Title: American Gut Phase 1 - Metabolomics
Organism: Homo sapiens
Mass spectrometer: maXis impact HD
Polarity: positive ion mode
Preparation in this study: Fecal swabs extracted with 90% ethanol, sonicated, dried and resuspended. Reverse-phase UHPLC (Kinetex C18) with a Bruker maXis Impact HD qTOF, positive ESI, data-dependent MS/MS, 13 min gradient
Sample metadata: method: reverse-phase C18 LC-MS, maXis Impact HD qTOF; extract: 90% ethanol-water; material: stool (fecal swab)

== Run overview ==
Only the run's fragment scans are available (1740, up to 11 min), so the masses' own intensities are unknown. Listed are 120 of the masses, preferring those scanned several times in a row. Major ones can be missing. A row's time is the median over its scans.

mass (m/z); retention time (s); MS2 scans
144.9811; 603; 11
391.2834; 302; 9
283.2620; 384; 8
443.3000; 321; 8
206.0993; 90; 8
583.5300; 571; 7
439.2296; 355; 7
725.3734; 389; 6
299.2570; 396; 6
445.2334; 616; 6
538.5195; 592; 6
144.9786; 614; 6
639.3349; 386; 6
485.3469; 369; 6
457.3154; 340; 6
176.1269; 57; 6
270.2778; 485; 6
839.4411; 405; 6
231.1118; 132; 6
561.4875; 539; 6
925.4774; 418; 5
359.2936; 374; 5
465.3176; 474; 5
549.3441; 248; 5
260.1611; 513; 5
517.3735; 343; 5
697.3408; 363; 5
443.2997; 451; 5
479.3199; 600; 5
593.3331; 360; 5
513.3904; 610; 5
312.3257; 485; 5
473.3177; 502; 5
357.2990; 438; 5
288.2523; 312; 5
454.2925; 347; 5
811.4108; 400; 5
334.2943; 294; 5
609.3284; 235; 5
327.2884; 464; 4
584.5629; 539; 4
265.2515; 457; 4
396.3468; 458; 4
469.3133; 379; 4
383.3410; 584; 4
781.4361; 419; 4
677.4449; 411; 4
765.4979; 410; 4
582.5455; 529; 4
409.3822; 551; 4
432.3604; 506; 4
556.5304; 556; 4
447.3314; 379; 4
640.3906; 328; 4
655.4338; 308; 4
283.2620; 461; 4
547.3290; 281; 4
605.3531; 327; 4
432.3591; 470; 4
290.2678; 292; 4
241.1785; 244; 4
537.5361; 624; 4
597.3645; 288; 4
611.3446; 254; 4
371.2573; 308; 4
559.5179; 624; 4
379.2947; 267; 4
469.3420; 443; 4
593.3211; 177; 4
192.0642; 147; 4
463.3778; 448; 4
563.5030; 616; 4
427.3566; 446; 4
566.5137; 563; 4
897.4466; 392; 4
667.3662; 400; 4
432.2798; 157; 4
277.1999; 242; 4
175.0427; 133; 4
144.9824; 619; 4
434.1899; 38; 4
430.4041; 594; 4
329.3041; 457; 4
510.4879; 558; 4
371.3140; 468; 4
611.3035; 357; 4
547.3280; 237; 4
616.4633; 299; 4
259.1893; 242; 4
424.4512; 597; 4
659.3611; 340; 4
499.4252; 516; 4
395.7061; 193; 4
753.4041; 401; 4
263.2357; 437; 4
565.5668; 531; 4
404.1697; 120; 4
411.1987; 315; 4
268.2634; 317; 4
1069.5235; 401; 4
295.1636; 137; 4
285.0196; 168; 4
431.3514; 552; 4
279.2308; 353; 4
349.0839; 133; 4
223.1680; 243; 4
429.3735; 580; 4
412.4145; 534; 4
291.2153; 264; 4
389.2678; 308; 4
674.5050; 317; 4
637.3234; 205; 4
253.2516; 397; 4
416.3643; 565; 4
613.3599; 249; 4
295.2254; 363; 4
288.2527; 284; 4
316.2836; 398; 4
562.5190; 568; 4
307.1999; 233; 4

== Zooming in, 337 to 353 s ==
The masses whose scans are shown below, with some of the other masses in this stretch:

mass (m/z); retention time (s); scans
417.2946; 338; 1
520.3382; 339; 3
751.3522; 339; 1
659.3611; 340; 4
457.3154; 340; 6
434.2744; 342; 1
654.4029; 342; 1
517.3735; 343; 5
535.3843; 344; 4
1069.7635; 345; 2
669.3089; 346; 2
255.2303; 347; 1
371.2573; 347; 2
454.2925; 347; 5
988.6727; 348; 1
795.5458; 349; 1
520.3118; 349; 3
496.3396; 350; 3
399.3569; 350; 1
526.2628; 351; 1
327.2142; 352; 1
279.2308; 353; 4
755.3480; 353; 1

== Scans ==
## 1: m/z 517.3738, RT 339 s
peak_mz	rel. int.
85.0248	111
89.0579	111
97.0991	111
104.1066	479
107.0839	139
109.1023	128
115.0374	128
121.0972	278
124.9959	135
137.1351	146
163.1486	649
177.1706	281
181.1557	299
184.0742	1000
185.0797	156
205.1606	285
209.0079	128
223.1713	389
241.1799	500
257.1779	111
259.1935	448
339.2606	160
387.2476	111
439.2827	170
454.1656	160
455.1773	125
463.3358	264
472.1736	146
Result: By mass alone: 104.1066 C5H14NO+, 89.0579 C4H9O2+.

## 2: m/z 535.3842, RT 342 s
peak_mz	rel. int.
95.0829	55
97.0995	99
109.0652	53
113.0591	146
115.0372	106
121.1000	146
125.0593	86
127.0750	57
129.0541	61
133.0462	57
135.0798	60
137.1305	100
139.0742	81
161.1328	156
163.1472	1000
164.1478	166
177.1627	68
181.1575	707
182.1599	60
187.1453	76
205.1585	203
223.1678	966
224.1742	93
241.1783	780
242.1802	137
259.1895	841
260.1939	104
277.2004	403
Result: Best ion formula, uncertain: C28H55O9+. Another ion of the same compound would help confirm this.
Peak formulas, by exact mass: 277.2004: C14H29O5+; 259.1895: C14H27O4+; 241.1783: C14H25O3+; 223.1678: C14H23O2+; 205.1585: C14H21O+; 187.1453: C14H19+; 181.1575: C12H21O+; 177.1627: C13H21+; 163.1472: C12H19+; 139.0742: C8H11O2+; 137.1305: C10H17+; 135.0798: C9H11O+; 129.0541: C6H9O3+; 127.0750: C7H11O2+; 125.0593: C7H9O2+; 121.1000: C9H13+; 115.0372: C5H7O3+; 113.0591: C6H9O2+; 109.0652: C7H9O+; 97.0995: C7H13+

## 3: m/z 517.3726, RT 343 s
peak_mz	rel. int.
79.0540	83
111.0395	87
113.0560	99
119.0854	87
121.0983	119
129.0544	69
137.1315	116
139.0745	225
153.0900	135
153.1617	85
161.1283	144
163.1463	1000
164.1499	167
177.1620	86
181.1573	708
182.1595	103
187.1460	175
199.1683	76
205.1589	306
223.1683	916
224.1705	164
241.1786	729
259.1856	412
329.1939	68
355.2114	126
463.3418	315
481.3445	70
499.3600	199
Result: Ion formula C28H53O8+; adduct and structure open.
Peak formulas, by exact mass: 499.3600: C28H51O7+ (loss of H2O); 463.3418: C28H47O5+ (loss of 3 H2O); 329.1939: C17H29O6+; 241.1786: C14H25O3+; 223.1683: C14H23O2+; 199.1683: C12H23O2+; 187.1460: C14H19+; 181.1573: C12H21O+; 177.1620: C13H21+; 163.1463: C12H19+; 153.1617: C11H21+; 153.0900: C9H13O2+; 139.0745: C8H11O2+; 137.1315: C10H17+; 129.0544: C6H9O3+; 119.0854: C9H11+; 79.0540: C6H7+

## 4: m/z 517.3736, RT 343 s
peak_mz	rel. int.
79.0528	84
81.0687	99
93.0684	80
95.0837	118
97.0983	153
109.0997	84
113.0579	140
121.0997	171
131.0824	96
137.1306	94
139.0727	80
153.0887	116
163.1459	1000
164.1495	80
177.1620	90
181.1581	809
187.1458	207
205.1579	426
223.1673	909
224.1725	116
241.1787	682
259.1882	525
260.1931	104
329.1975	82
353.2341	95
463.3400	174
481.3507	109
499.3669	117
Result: Ion formula C28H53O8+; adduct and structure open.
Peak formulas, by exact mass: 481.3507: C28H49O6+ (loss of 2 H2O); 463.3400: C28H47O5+ (loss of 3 H2O); 259.1882: C14H27O4+; 241.1787: C14H25O3+; 223.1673: C14H23O2+; 205.1579: C14H21O+; 187.1458: C14H19+; 181.1581: C12H21O+; 177.1620: C13H21+; 163.1459: C12H19+; 153.0887: C9H13O2+; 137.1306: C10H17+; 121.0997: C9H13+; 113.0579: C6H9O2+; 109.0997: C8H13+; 95.0837: C7H11+; 93.0684: C7H9+; 81.0687: C6H9+; 79.0528: C6H7+

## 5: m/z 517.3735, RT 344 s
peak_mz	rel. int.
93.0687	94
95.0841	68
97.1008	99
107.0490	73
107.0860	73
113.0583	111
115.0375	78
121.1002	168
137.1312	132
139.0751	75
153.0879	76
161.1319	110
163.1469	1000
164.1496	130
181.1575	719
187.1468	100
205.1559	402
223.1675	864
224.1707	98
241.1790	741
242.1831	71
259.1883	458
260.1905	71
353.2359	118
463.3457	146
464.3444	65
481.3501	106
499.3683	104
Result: Ion formula C28H53O8+; adduct and structure open.
Peak formulas, by exact mass: 481.3501: C28H49O6+ (loss of 2 H2O); 259.1883: C14H27O4+; 241.1790: C14H25O3+; 223.1675: C14H23O2+; 205.1559: C14H21O+; 187.1468: C14H19+; 181.1575: C12H21O+; 163.1469: C12H19+; 161.1319: C12H17+; 139.0751: C8H11O2+; 137.1312: C10H17+; 121.1002: C9H13+; 115.0375: C5H7O3+; 113.0583: C6H9O2+; 107.0860: C8H11+; 107.0490: C7H7O+; 97.1008: C7H13+; 95.0841: C7H11+; 93.0687: C7H9+

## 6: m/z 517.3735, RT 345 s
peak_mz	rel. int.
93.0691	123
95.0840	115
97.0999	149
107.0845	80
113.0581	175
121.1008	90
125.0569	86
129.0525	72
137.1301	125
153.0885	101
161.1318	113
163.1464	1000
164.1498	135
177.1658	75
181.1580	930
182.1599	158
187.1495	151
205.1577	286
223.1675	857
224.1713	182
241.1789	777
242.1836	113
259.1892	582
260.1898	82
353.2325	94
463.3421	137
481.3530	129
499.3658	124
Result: Ion formula C28H53O8+; adduct and structure open.
Peak formulas, by exact mass: 259.1892: C14H27O4+; 241.1789: C14H25O3+; 223.1675: C14H23O2+; 205.1577: C14H21O+; 181.1580: C12H21O+; 163.1464: C12H19+; 161.1318: C12H17+; 129.0525: C6H9O3+; 121.1008: C9H13+; 113.0581: C6H9O2+; 107.0845: C8H11+; 97.0999: C7H13+; 95.0840: C7H11+; 93.0691: C7H9+

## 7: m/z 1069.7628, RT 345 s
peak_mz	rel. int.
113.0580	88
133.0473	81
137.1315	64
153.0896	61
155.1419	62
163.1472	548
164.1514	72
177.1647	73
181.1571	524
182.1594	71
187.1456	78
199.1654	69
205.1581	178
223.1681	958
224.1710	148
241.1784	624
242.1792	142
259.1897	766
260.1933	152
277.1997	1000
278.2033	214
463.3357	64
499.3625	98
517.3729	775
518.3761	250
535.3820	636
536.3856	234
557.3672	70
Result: By mass alone: 163.1472 C12H19+, 137.1315 C10H17+.

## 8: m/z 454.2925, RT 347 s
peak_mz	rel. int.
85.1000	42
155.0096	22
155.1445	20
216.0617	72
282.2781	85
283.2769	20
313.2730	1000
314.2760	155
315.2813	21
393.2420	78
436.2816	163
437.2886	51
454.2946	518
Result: lysophosphatidylethanolamine; LPE 16:0; C21H44NO7P; [M+H]+. Branching and the place of the chain on the backbone are not determined.
Peak formulas, by exact mass: 454.2946: C21H45NO7P+ (precursor); 436.2816: C21H43NO6P+ (loss of H2O); 313.2730: C19H37O3+; 282.2781: C18H36NO+; 216.0617: C5H15NO6P+; 85.1000: C6H13+

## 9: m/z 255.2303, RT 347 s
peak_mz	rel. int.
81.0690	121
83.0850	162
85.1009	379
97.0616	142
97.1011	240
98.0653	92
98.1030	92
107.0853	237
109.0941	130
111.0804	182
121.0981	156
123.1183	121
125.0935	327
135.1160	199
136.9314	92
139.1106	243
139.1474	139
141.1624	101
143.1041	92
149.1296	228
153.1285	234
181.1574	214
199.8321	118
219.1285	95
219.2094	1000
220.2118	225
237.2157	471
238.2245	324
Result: Ion formula C16H31O2+; adduct and structure open. May be an in-source fragment.
Peak formulas, by exact mass: 219.2094: C16H27+ (loss of 2 H2O); 181.1574: C12H21O+ (loss of C4H10O); 141.1624: C10H21+; 139.1474: C10H19+; 139.1106: C9H15O+; 135.1160: C10H15+; 111.0804: C7H11O+; 107.0853: C8H11+; 97.1011: C7H13+; 85.1009: C6H13+; 83.0850: C6H11+; 81.0690: C6H9+

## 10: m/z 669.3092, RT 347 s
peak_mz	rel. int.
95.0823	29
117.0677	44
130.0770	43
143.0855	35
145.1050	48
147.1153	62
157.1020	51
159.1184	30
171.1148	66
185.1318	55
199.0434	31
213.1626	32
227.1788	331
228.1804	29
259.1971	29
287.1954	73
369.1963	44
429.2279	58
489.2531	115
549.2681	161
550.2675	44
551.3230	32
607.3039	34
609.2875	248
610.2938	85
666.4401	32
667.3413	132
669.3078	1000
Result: Best ion formula, uncertain: C31H50NaO14+. A better scan would help confirm this.
Peak formulas, by exact mass: 669.3078: C31H50NaO14+ (precursor); 607.3039: C30H48NaO11+ (loss of CH2O3); 549.2681: C29H41O10+; 489.2531: C20H41O13+; 429.2279: C18H37O11+; 287.1954: C17H28NaO2+; 227.1788: C17H23+; 213.1626: C16H21+; 199.0434: C5H11O8+; 185.1318: C14H17+; 171.1148: C13H15+; 147.1153: C11H15+; 143.0855: C11H11+

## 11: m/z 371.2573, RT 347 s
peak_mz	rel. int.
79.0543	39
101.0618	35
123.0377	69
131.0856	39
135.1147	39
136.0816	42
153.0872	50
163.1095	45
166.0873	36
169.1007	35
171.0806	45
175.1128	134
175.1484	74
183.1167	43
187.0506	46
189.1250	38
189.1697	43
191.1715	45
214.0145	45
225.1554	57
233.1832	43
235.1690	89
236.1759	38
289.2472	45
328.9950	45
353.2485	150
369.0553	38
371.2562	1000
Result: Ion formula C24H35O3+; adduct and structure open.

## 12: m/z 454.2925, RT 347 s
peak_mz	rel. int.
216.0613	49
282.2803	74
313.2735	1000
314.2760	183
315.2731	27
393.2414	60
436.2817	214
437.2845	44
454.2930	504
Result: lysophosphatidylethanolamine; LPE 16:0; C21H44NO7P; [M+H]+.
Peak formulas, by exact mass: 454.2930: C21H45NO7P+ (precursor); 436.2817: C21H43NO6P+ (loss of H2O); 313.2735: C19H37O3+; 216.0613: C5H15NO6P+

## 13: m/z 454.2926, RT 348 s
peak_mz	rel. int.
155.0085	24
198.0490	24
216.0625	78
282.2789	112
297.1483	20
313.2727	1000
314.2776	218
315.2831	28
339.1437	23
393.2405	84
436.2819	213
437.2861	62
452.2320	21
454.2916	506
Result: lysophosphatidylethanolamine; LPE 16:0; C21H44NO7P; [M+H]+. The spectrum gives chain length, not branching or attachment site.
Peak formulas, by exact mass: 454.2916: C21H45NO7P+ (precursor); 436.2819: C21H43NO6P+ (loss of H2O); 313.2727: C19H37O3+; 282.2789: C18H36NO+

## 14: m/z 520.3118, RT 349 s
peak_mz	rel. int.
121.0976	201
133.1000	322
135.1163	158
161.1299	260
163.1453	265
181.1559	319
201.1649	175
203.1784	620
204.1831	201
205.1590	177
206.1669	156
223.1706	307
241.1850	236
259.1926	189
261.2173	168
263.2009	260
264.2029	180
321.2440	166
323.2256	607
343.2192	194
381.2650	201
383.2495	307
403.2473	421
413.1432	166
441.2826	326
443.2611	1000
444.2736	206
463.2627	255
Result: Ion formula C25H46NO10+; adduct and structure open. A better scan would help confirm this.
Peak formulas, by exact mass: 444.2736: C19H42NO10+ (loss of C6H4); 443.2611: C23H39O8+ (loss of C2H7NO2); 441.2826: C24H41O7+ (loss of CH5NO3); 403.2473: C24H35O5+; 261.2173: C18H29O+; 203.1784: C15H23+; 181.1559: C12H21O+; 161.1299: C12H17+; 135.1163: C10H15+; 133.1000: C10H13+

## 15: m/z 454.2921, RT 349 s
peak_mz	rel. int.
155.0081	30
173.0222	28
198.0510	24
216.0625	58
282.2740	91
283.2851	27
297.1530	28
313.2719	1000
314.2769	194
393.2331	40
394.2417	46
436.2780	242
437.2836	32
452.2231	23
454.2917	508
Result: Level 3: LPE 16:0 | C21H44NO7P | [M+H]+. The spectrum gives chain length, not branching or attachment site.
Peak formulas, by exact mass: 454.2917: C21H45NO7P+ (precursor); 436.2780: C21H43NO6P+ (loss of H2O); 313.2719: C19H37O3+

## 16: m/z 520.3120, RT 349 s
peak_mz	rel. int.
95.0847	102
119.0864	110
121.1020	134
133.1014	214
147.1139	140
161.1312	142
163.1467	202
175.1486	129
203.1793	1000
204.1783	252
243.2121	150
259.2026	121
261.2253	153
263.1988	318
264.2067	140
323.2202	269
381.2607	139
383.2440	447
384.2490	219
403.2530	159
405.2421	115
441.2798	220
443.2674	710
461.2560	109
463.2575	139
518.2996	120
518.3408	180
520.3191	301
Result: Ion formula C25H46NO10+; adduct and structure open. A better scan would help confirm this.
Peak formulas, by exact mass: 441.2798: C24H41O7+ (loss of CH5NO3); 405.2421: C20H37O8+; 381.2607: C22H37O5+; 323.2202: C19H31O4+; 263.1988: C17H27O2+; 259.2026: C18H27O+; 203.1793: C15H23+; 163.1467: C12H19+; 161.1312: C12H17+; 133.1014: C10H13+; 95.0847: C7H11+

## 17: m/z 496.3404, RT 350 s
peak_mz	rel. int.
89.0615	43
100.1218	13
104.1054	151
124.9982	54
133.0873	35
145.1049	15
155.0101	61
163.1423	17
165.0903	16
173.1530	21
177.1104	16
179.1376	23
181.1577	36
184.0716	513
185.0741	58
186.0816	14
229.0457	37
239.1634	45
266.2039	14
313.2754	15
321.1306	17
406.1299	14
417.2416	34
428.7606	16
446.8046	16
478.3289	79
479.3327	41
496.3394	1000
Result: [M+H]+ of LPC 16:0, C24H50NO7P (rule-based lipid annotation).
Peak formulas, by exact mass: 496.3394: C24H51NO7P+ (precursor); 478.3289: C24H49NO6P+ (loss of H2O); 239.1634: C14H23O3+; 229.0457: C6H14O7P+; 184.0716: C5H15NO4P+; 181.1577: C12H21O+; 173.1530: C10H21O2+; 155.0101: C3H8O5P+; 124.9982: C2H6O4P+; 104.1054: C5H14NO+

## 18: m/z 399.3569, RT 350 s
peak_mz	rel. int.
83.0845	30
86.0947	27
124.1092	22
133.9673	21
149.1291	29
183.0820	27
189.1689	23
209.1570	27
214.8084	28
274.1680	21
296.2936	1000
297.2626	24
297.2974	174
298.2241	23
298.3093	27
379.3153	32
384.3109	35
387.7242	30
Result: Ion C23H47N2O3+, likely [M+H]+ of C23H46N2O3; structure open. Likely class: Carboxylic acids and derivatives.
Ranked candidates for C23H46N2O3 [M+H]+: pendecamaine, CCCCCCCCCCCCCCCC(=O)NCCC[N+](C)(C)CC(=O)[O-], p=46%; something else, p=54%
Peak formulas, by exact mass: 296.2936: C19H38NO+

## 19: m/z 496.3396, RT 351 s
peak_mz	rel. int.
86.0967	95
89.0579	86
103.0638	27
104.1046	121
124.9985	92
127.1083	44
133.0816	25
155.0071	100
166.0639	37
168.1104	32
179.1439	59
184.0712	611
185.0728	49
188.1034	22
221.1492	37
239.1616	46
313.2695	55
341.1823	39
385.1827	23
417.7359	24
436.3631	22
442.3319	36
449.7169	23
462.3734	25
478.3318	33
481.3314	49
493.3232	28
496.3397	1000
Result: Ion formula C24H51NO7P+; adduct and structure open. Likely class: Glycerophospholipids.
Peak formulas, by exact mass: 496.3397: C24H51NO7P+ (precursor); 313.2695: C19H37O3+; 239.1616: C14H23O3+; 184.0712: C5H15NO4P+; 166.0639: C12H8N+; 124.9985: C2H6O4P+; 86.0967: C5H12N+

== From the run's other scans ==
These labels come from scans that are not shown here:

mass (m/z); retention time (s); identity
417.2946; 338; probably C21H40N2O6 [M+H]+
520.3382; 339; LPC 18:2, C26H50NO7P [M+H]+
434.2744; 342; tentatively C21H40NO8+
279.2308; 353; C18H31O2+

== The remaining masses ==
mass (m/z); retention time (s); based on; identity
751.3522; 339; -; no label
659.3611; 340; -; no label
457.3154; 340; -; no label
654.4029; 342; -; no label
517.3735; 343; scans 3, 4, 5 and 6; C28H53O8+
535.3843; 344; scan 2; tentatively C28H55O9+
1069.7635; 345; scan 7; no label
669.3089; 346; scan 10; tentatively C31H50NaO14+
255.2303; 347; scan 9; C16H31O2+
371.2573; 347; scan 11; probably C24H35O3+
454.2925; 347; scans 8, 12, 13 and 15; LPE 16:0, C21H44NO7P [M+H]+
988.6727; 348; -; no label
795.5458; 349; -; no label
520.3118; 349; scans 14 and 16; probably C25H46NO10+
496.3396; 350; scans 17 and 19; LPC 16:0, C24H50NO7P [M+H]+
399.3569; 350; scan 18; probably C23H46N2O3 [M+H]+
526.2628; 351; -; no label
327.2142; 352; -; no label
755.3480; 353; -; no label